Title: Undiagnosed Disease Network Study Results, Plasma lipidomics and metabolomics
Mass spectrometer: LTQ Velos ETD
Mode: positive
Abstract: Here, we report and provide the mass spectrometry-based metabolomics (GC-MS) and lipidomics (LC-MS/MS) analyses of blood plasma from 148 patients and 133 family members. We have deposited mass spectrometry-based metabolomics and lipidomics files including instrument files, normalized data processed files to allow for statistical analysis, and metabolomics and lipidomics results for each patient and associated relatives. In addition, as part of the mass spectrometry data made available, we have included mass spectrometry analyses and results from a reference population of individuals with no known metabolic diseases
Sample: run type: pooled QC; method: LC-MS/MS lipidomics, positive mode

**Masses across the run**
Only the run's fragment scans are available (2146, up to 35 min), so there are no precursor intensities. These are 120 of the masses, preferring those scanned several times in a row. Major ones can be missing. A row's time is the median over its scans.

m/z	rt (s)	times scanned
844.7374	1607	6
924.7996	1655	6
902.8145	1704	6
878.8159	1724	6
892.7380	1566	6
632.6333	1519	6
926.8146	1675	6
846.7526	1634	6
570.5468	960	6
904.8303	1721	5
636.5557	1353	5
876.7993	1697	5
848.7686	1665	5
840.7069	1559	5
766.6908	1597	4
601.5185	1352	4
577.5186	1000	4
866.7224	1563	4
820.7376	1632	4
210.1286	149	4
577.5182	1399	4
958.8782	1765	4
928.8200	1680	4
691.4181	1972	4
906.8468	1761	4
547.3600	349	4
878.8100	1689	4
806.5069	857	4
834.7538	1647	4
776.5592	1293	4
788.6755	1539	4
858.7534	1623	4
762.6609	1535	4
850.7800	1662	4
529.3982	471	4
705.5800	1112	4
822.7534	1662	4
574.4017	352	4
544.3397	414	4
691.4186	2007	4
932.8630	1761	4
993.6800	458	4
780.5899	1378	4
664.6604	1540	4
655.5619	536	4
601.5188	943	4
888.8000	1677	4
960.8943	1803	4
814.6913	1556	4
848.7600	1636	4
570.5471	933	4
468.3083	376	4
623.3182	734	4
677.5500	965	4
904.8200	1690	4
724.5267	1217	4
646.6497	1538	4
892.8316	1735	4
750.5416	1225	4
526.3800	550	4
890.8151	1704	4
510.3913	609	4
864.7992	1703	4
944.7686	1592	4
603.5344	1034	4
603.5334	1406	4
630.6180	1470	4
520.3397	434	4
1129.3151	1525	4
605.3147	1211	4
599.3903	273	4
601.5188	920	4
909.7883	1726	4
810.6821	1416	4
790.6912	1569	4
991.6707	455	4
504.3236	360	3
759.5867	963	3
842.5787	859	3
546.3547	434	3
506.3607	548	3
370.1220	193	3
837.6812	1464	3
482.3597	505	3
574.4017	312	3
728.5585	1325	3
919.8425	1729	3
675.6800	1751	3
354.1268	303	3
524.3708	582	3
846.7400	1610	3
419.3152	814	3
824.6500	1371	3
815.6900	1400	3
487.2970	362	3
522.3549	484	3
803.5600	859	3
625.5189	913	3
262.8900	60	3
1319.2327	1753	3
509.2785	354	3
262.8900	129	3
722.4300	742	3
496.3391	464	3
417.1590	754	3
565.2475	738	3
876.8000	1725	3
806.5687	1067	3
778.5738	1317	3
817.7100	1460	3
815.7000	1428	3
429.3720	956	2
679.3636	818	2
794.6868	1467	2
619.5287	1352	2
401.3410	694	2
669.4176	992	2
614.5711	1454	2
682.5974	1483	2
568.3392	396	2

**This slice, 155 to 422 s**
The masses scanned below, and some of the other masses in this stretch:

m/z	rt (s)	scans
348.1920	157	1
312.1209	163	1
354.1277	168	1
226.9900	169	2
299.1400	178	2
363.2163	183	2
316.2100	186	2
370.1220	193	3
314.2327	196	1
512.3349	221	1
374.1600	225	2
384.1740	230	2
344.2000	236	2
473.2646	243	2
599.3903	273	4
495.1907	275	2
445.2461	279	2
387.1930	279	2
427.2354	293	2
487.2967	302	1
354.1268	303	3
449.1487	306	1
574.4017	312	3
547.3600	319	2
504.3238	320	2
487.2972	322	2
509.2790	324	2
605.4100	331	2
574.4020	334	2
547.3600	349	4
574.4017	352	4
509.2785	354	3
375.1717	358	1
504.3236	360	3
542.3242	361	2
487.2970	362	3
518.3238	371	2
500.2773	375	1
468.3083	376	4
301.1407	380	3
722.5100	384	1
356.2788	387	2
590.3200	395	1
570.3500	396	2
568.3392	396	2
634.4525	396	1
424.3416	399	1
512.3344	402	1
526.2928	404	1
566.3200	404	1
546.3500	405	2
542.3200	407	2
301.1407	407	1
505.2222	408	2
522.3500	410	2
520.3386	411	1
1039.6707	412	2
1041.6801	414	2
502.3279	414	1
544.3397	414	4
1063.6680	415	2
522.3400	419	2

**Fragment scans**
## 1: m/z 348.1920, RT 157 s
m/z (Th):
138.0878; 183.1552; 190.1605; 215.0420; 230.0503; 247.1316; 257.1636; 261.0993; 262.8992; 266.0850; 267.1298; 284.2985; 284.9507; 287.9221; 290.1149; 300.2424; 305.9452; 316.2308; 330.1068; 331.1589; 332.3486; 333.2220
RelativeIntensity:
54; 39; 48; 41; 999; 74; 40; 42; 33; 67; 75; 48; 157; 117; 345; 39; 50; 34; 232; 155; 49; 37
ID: Tentative composition C18H26N3O4+. Much of the strong signal is not assigned to this ion.

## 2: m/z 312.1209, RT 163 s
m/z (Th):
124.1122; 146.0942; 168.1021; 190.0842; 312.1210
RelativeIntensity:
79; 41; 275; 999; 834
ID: C16H19NO4, seen as [M+Na]+; assigned to Benzoylecgonine, CN1C2CCC1C(C(=O)O)C(OC(=O)c1ccccc1)C2. Likely class: Benzene and substituted derivatives.
Chance of each structure for C16H19NO4 [M+Na]+: Benzoylecgonine, CN1C2CCC1C(C(=O)O)C(OC(=O)c1ccccc1)C2 (0.93); none of these (0.07)
Annotated peaks: 124.1122 = C8H14N+; 146.0942 = C8H13NNa+; 168.1021 = C9H14NO2+ (*C1CC2CCC(C1C(=O)O)N2C); 190.0842 = C9H13NNaO2+; 312.1210 = C16H19NNaO4+ precursor

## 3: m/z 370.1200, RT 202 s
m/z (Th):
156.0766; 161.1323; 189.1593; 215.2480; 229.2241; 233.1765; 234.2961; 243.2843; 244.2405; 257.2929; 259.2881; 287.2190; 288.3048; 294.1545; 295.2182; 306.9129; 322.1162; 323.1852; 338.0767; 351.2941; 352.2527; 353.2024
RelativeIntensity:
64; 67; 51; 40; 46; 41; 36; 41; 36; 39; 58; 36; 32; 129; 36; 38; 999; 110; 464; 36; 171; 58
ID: Precursor loses CH4S to 322.1162. By mass alone: 161.1323 C12H17+, 156.0766 C6H10N3O2+.

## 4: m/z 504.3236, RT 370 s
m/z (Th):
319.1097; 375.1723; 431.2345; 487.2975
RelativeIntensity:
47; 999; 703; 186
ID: Tentative composition C29H47NO4P+.
Chance of each structure for C29H43O4P [M+NH4]+: CC(C)(C)c1cc2c(c(C(C)(C)C)c1)OP(=O)(O)Oc1c(cc(C(C)(C)C)cc1C(C)(C)C)C2 (0.47); none of these (0.53)
Annotated peaks: 319.1097 = C17H20O4P+; 375.1723 = C21H28O4P+; 431.2345 = C25H36O4P+; 487.2975 = C29H44O4P+

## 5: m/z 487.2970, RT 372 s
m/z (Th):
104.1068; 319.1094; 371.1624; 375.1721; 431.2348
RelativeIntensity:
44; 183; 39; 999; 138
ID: Tentatively CC(C)(C)c1cc2c(c(C(C)(C)C)c1)OP(=O)(O)Oc1c(cc(C(C)(C)C)cc1C(C)(C)C)C2 (C29H43O4P, [M+H]+).
Chance of each structure for C29H43O4P [M+H]+: CC(C)(C)c1cc2c(c(C(C)(C)C)c1)OP(=O)(O)Oc1c(cc(C(C)(C)C)cc1C(C)(C)C)C2 (0.52); CC(C)(C)c1ccc2c(C(C)(C)C)c1Cc1c(C(C)(C)C)ccc(c1C(C)(C)C)OP(=O)(O)O2 (0.04); COP1(=O)Oc2c(cc(C(C)(C)C)cc2C(C)(C)C)-c2cc(C(C)(C)C)cc(C(C)(C)C)c2O1 (0.04); CC(C)(C)c1cc2c(c(C(C)(C)C)c1)Cc1c(cc(C(C)(C)C)cc1C(C)(C)C)OP(=O)(O)O2 (0.04); none of these (0.36)
Annotated peaks: 319.1094 = C17H20O4P+; 375.1721 = C21H28O4P+; 431.2348 = C25H36O4P+

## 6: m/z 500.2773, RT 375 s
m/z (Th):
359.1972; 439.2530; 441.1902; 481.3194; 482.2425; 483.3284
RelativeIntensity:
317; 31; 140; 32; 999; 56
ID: Tentative formulas, best first: C25H43NO7P+ 0.45.

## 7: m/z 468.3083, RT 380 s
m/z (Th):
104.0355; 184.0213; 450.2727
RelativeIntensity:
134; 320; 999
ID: Ion formula C22H47NO7P+; adduct and structure open. Likely class: Glycerophospholipids. A better scan would help confirm this.

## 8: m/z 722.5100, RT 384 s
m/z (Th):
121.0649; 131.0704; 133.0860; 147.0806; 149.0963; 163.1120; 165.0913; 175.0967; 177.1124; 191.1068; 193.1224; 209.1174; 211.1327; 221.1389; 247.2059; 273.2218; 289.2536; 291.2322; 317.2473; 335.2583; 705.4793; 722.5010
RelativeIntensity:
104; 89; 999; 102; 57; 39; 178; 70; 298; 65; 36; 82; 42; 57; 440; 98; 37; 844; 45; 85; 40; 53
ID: Tentative formulas, best first: C41H73NO7P+ 0.71; C43H68N3O6+ 0.15. Top candidate: [M+H]+ of C41H72NO7P. If C41H73NO7P+: assigned ions: 335.2583 C21H35O3+, 317.2473 C21H33O2+, 291.2322 C19H31O2+, 273.2218 C19H29O+, 247.2059 C17H27O+, 211.1327 C12H19O3+, 209.1174 C12H17O3+, 191.1068 C12H15O2+, 175.0967 C8H15O4+, 165.0913 C10H13O2+, 149.0963 C10H13O+, 147.0806 C10H11O+, 131.0704 C6H11O3+, 121.0649 C8H9O+.

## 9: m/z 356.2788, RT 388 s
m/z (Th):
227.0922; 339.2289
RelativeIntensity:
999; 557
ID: Ion formula C20H38NO4+; adduct and structure open. A better scan would help confirm this. Much of the strong signal is not assigned to this ion.

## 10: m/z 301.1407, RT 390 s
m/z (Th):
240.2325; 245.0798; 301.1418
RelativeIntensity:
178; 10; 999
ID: Ion formula C16H22NaO4+; adduct and structure open. Another ion of the same compound would help confirm this.

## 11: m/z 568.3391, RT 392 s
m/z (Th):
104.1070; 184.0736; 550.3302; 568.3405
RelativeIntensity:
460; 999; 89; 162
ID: Lipid: LPC 22:6 (C30H50NO7P, [M+H]+). Double-bond position and branching are not determined.
Annotated peaks: 104.1070 = C5H14NO+; 184.0736 = C5H15NO4P+; 550.3302 = C30H49NO6P+; 568.3405 = C30H51NO7P+ precursor

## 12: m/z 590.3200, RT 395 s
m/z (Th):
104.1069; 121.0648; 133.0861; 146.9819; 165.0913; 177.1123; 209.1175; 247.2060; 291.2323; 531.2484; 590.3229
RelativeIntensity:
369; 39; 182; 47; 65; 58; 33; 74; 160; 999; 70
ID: Elutes with scan 11, and together they fit one molecule, C30H50NO7P, as [M+H]+ there and [M+Na]+ here. Tentatively the lipid LPC 22:6 (C30H50NO7P, [M+Na]+).
Annotated peaks: 104.1069 = C5H14NO+; 146.9819 = C2H5NaO4P+; 165.0913 = C10H13O2+; 247.2060 = C17H27O+; 291.2323 = C19H31O2+; 531.2484 = C27H41NaO7P+; 590.3229 = C30H50NNaO7P+ precursor

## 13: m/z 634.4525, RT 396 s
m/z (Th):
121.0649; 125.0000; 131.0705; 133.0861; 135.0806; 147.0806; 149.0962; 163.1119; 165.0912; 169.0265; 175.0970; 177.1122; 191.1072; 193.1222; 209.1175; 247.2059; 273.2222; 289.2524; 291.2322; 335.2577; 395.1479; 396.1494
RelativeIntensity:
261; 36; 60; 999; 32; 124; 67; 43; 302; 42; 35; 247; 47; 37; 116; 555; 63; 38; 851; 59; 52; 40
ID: Tentatively Nonoxynol-9, CCCCCCCCCc1ccc(OCCOCCOCCOCCOCCOCCOCCOCCOCCO)cc1 (C33H60O10, [M+NH4]+). Likely class: Phenol ethers.
Chance of each structure for C33H60O10 [M+NH4]+: Nonoxynol-9, CCCCCCCCCc1ccc(OCCOCCOCCOCCOCCOCCOCCOCCOCCO)cc1 (0.52); CCC(C)CCC(CC)c1ccc(OCCOCCOCCOCCOCCOCCOCCOCCOCCO)cc1 (0.07); CCC(C)CC(C)(CC)c1ccc(OCCOCCOCCOCCOCCOCCOCCOCCOCCO)cc1 (0.06); CCCCCCC(C)(C)c1ccc(OCCOCCOCCOCCOCCOCCOCCOCCOCCO)cc1 (0.05); none of these (0.30)
Annotated peaks: 121.0649 = C8H9O+; 131.0705 = C6H11O3+; 133.0861 = C6H13O3+; 147.0806 = C10H11O+; 149.0962 = C10H13O+; 163.1119 = C11H15O+; 165.0912 = C10H13O2+; 177.1122 = C8H17O4+; 191.1072 = C12H15O2+; 209.1175 = C12H17O3+; 247.2059 = C17H27O+; 273.2222 = C19H29O+; 291.2322 = C19H31O2+; 335.2577 = C21H35O3+

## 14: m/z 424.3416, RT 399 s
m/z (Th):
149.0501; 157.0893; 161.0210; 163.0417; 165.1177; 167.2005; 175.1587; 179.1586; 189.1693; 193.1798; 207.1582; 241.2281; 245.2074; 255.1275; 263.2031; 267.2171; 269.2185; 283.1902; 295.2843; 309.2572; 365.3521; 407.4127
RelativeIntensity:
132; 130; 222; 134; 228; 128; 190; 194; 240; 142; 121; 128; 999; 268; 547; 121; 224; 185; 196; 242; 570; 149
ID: Tentative composition C25H46NO4+. A better scan would help confirm this. Much of the strong signal is not assigned to this ion.

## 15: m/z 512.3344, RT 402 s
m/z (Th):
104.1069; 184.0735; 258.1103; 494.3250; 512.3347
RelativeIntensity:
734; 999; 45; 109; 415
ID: Tentatively the lipid LPC 16:0;O (C24H50NO8P, [M+H]+).
Annotated peaks: 104.1069 = C5H14NO+; 184.0735 = C5H15NO4P+; 258.1103 = C8H21NO6P+; 494.3250 = C24H49NO7P+; 512.3347 = C24H51NO8P+ precursor

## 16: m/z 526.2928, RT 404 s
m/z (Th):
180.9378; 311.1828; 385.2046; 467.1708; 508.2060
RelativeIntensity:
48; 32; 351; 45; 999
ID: Ion formula C27H45NO7P+; adduct and structure open. A better scan would help confirm this. Much of the strong signal is not assigned to this ion.

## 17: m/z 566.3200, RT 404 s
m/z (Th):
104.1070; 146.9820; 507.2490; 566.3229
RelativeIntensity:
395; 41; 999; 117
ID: Probably LPC 20:4, C28H50NO7P, as [M+Na]+.
Annotated peaks: 104.1070 = C5H14NO+; 146.9820 = C2H5NaO4P+; 507.2490 = C25H41NaO7P+; 566.3229 = C28H50NNaO7P+ precursor

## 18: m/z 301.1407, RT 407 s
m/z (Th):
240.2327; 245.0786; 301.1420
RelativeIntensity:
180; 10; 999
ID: Ion formula C16H22NaO4+; adduct and structure open. Another ion of the same compound would help confirm this.

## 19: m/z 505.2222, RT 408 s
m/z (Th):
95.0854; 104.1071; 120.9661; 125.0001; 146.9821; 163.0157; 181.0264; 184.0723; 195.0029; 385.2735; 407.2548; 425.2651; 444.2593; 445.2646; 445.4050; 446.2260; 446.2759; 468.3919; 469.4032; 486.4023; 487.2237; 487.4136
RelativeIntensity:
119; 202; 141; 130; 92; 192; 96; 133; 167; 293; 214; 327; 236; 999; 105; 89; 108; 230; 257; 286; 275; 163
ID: Precursor loses SO3 to 425.2651. By mass alone: 104.1071 C5H14NO+, 95.0854 C7H11+. Commonly read as 104.1071 (choline), though other structures fit.

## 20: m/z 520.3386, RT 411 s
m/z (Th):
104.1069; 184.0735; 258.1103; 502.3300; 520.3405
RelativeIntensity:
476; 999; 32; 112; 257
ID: [M+H]+ of LPC 18:2, C26H50NO7P (rule-based lipid annotation). Double-bond position and branching are not determined.
Annotated peaks: 104.1069 = C5H14NO+; 184.0735 = C5H15NO4P+; 502.3300 = C26H49NO6P+; 520.3405 = C26H51NO7P+ precursor

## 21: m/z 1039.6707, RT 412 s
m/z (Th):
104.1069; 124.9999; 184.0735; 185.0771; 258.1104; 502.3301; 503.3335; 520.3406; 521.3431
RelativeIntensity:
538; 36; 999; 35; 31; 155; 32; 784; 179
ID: Comes out with scan 20, and the two masses fit one molecule, C26H50NO7P, as [M+H]+ there and [2M+H]+ here. The ion is then C52H101N2O14P2+.
Annotated peaks: 104.1069 = C5H14NO+; 184.0735 = C5H15NO4P+

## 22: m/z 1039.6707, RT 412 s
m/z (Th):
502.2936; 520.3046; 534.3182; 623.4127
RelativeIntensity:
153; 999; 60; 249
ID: Appears at about the same time as scan 20, and together they fit one molecule, C26H50NO7P, as [M+H]+ there and [2M+H]+ here. So this ion is probably C52H101N2O14P2+.

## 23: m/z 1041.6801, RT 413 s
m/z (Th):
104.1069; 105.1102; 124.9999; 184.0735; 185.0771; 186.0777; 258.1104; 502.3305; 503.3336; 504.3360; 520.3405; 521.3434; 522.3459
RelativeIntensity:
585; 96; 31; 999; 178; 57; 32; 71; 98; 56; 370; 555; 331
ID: Tentative composition C52H101N2O14P2+. The selected precursor is its M+2 isotope peak.

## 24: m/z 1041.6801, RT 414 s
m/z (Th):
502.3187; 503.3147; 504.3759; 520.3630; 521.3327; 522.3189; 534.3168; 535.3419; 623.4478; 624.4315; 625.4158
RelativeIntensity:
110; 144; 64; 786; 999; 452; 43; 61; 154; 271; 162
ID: Tentative composition C52H101N2O14P2+. The selected precursor is its M+2 isotope peak.

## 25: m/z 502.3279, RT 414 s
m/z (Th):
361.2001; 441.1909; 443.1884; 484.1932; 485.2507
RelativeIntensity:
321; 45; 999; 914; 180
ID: Tentative composition C26H49NO6P+. A better scan would help confirm this. Much of the strong signal is not assigned to this ion.

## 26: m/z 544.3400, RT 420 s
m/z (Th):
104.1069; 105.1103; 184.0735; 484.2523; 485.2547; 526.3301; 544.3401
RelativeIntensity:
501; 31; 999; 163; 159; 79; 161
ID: Probably LPC 20:4, C28H50NO7P, as [M+H]+.
Annotated peaks: 104.1069 = C5H14NO+; 184.0735 = C5H15NO4P+; 526.3301 = C28H49NO6P+; 544.3401 = C28H51NO7P+ precursor

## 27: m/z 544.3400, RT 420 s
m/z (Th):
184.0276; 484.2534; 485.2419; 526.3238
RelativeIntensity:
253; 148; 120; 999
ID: Tentative composition C28H51NO7P+. A better scan would help confirm this.

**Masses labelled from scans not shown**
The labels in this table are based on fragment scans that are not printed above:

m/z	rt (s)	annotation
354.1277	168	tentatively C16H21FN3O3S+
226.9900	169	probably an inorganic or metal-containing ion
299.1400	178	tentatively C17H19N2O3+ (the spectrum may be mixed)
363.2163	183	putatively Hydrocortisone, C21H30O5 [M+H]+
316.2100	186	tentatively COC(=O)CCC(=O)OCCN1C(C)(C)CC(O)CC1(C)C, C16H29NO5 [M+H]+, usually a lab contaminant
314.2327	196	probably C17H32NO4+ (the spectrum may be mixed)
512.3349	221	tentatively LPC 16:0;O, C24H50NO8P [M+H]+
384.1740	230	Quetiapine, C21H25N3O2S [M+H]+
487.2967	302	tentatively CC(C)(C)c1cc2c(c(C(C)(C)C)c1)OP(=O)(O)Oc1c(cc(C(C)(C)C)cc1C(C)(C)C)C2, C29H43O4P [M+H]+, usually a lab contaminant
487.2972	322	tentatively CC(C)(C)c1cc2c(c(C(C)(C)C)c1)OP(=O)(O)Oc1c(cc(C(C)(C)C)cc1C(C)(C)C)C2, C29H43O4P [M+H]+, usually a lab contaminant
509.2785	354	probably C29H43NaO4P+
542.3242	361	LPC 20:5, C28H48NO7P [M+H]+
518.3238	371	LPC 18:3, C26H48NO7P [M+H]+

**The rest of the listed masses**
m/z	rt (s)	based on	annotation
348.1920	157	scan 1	tentatively C18H26N3O4+ (the spectrum may be mixed)
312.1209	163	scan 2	Benzoylecgonine, C16H19NO4 [M+Na]+
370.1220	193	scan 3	unlabelled
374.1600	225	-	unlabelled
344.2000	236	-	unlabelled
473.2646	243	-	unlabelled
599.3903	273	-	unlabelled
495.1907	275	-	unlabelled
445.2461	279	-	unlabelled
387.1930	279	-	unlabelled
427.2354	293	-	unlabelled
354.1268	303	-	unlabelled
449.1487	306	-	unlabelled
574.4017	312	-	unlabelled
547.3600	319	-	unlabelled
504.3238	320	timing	probably [M+NH4]+ of the molecule that gives 487.2972 (C29H43O4P), usually a lab contaminant
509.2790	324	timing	probably [M+Na]+ of the molecule that gives 487.2972 (C29H43O4P), usually a lab contaminant
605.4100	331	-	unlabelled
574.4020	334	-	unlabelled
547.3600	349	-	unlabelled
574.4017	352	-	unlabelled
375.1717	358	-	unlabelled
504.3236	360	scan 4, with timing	probably [M+NH4]+ of the molecule that gives 487.2970 (C29H43O4P), usually a lab contaminant
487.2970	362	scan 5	tentatively CC(C)(C)c1cc2c(c(C(C)(C)C)c1)OP(=O)(O)Oc1c(cc(C(C)(C)C)cc1C(C)(C)C)C2, C29H43O4P [M+H]+, usually a lab contaminant
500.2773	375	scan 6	unlabelled
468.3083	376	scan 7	probably C22H47NO7P+
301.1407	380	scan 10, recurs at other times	probably C16H22NaO4+ (perhaps background, or a peak's tail)
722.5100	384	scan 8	unlabelled
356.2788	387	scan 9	probably C20H38NO4+ (the spectrum may be mixed)
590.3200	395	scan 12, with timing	probably [M+Na]+ of the molecule that gives 568.3392 (LPC 22:6)
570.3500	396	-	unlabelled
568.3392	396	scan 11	LPC 22:6, C30H50NO7P [M+H]+
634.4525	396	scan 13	tentatively Nonoxynol-9, C33H60O10 [M+NH4]+, usually a lab contaminant
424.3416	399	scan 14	tentatively C25H46NO4+ (the spectrum may be mixed)
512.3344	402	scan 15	tentatively LPC 16:0;O, C24H50NO8P [M+H]+
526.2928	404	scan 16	probably C27H45NO7P+ (the spectrum may be mixed)
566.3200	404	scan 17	likely LPC 20:4, C28H50NO7P [M+Na]+
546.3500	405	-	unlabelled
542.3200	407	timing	probably [M+Na]+ of the molecule that gives 520.3386 (LPC 18:2)
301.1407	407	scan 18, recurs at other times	probably C16H22NaO4+ (perhaps background, or a peak's tail)
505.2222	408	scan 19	unlabelled
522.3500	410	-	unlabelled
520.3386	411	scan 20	LPC 18:2, C26H50NO7P [M+H]+
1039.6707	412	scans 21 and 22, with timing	probably [2M+H]+ of the molecule that gives 520.3386 (LPC 18:2)
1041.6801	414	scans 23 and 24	perhaps an isotope peak of C52H101N2O14P2+
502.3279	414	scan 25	tentatively C26H49NO6P+ (the spectrum may be mixed)
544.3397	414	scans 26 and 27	likely LPC 20:4, C28H50NO7P [M+H]+
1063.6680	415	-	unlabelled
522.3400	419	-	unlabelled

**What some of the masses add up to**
- At 322 s, 3 masses probably come from one molecule, tentatively CC(C)(C)c1cc2c(c(C(C)(C)C)c1)OP(=O)(O)Oc1c(cc(C(C)(C)C)cc1C(C)(C)C)C2 (C29H43O4P), usually a lab contaminant: 487.2972 [M+H]+, 509.2790 [M+Na]+ and 504.3238 [M+NH4]+.
- At 362 s, 2 masses probably come from one molecule, tentatively CC(C)(C)c1cc2c(c(C(C)(C)C)c1)OP(=O)(O)Oc1c(cc(C(C)(C)C)cc1C(C)(C)C)C2 (C29H43O4P), usually a lab contaminant: 487.2970 [M+H]+ and 504.3236 [M+NH4]+.
- At 396 s, 2 masses probably come from one molecule, LPC 22:6 (C30H50NO7P): 568.3392 [M+H]+ and 590.3200 [M+Na]+.
- At 411 s, 3 masses probably come from one molecule, LPC 18:2 (C26H50NO7P): 520.3386 [M+H]+, 542.3200 [M+Na]+ and 1039.6707 [2M+H]+.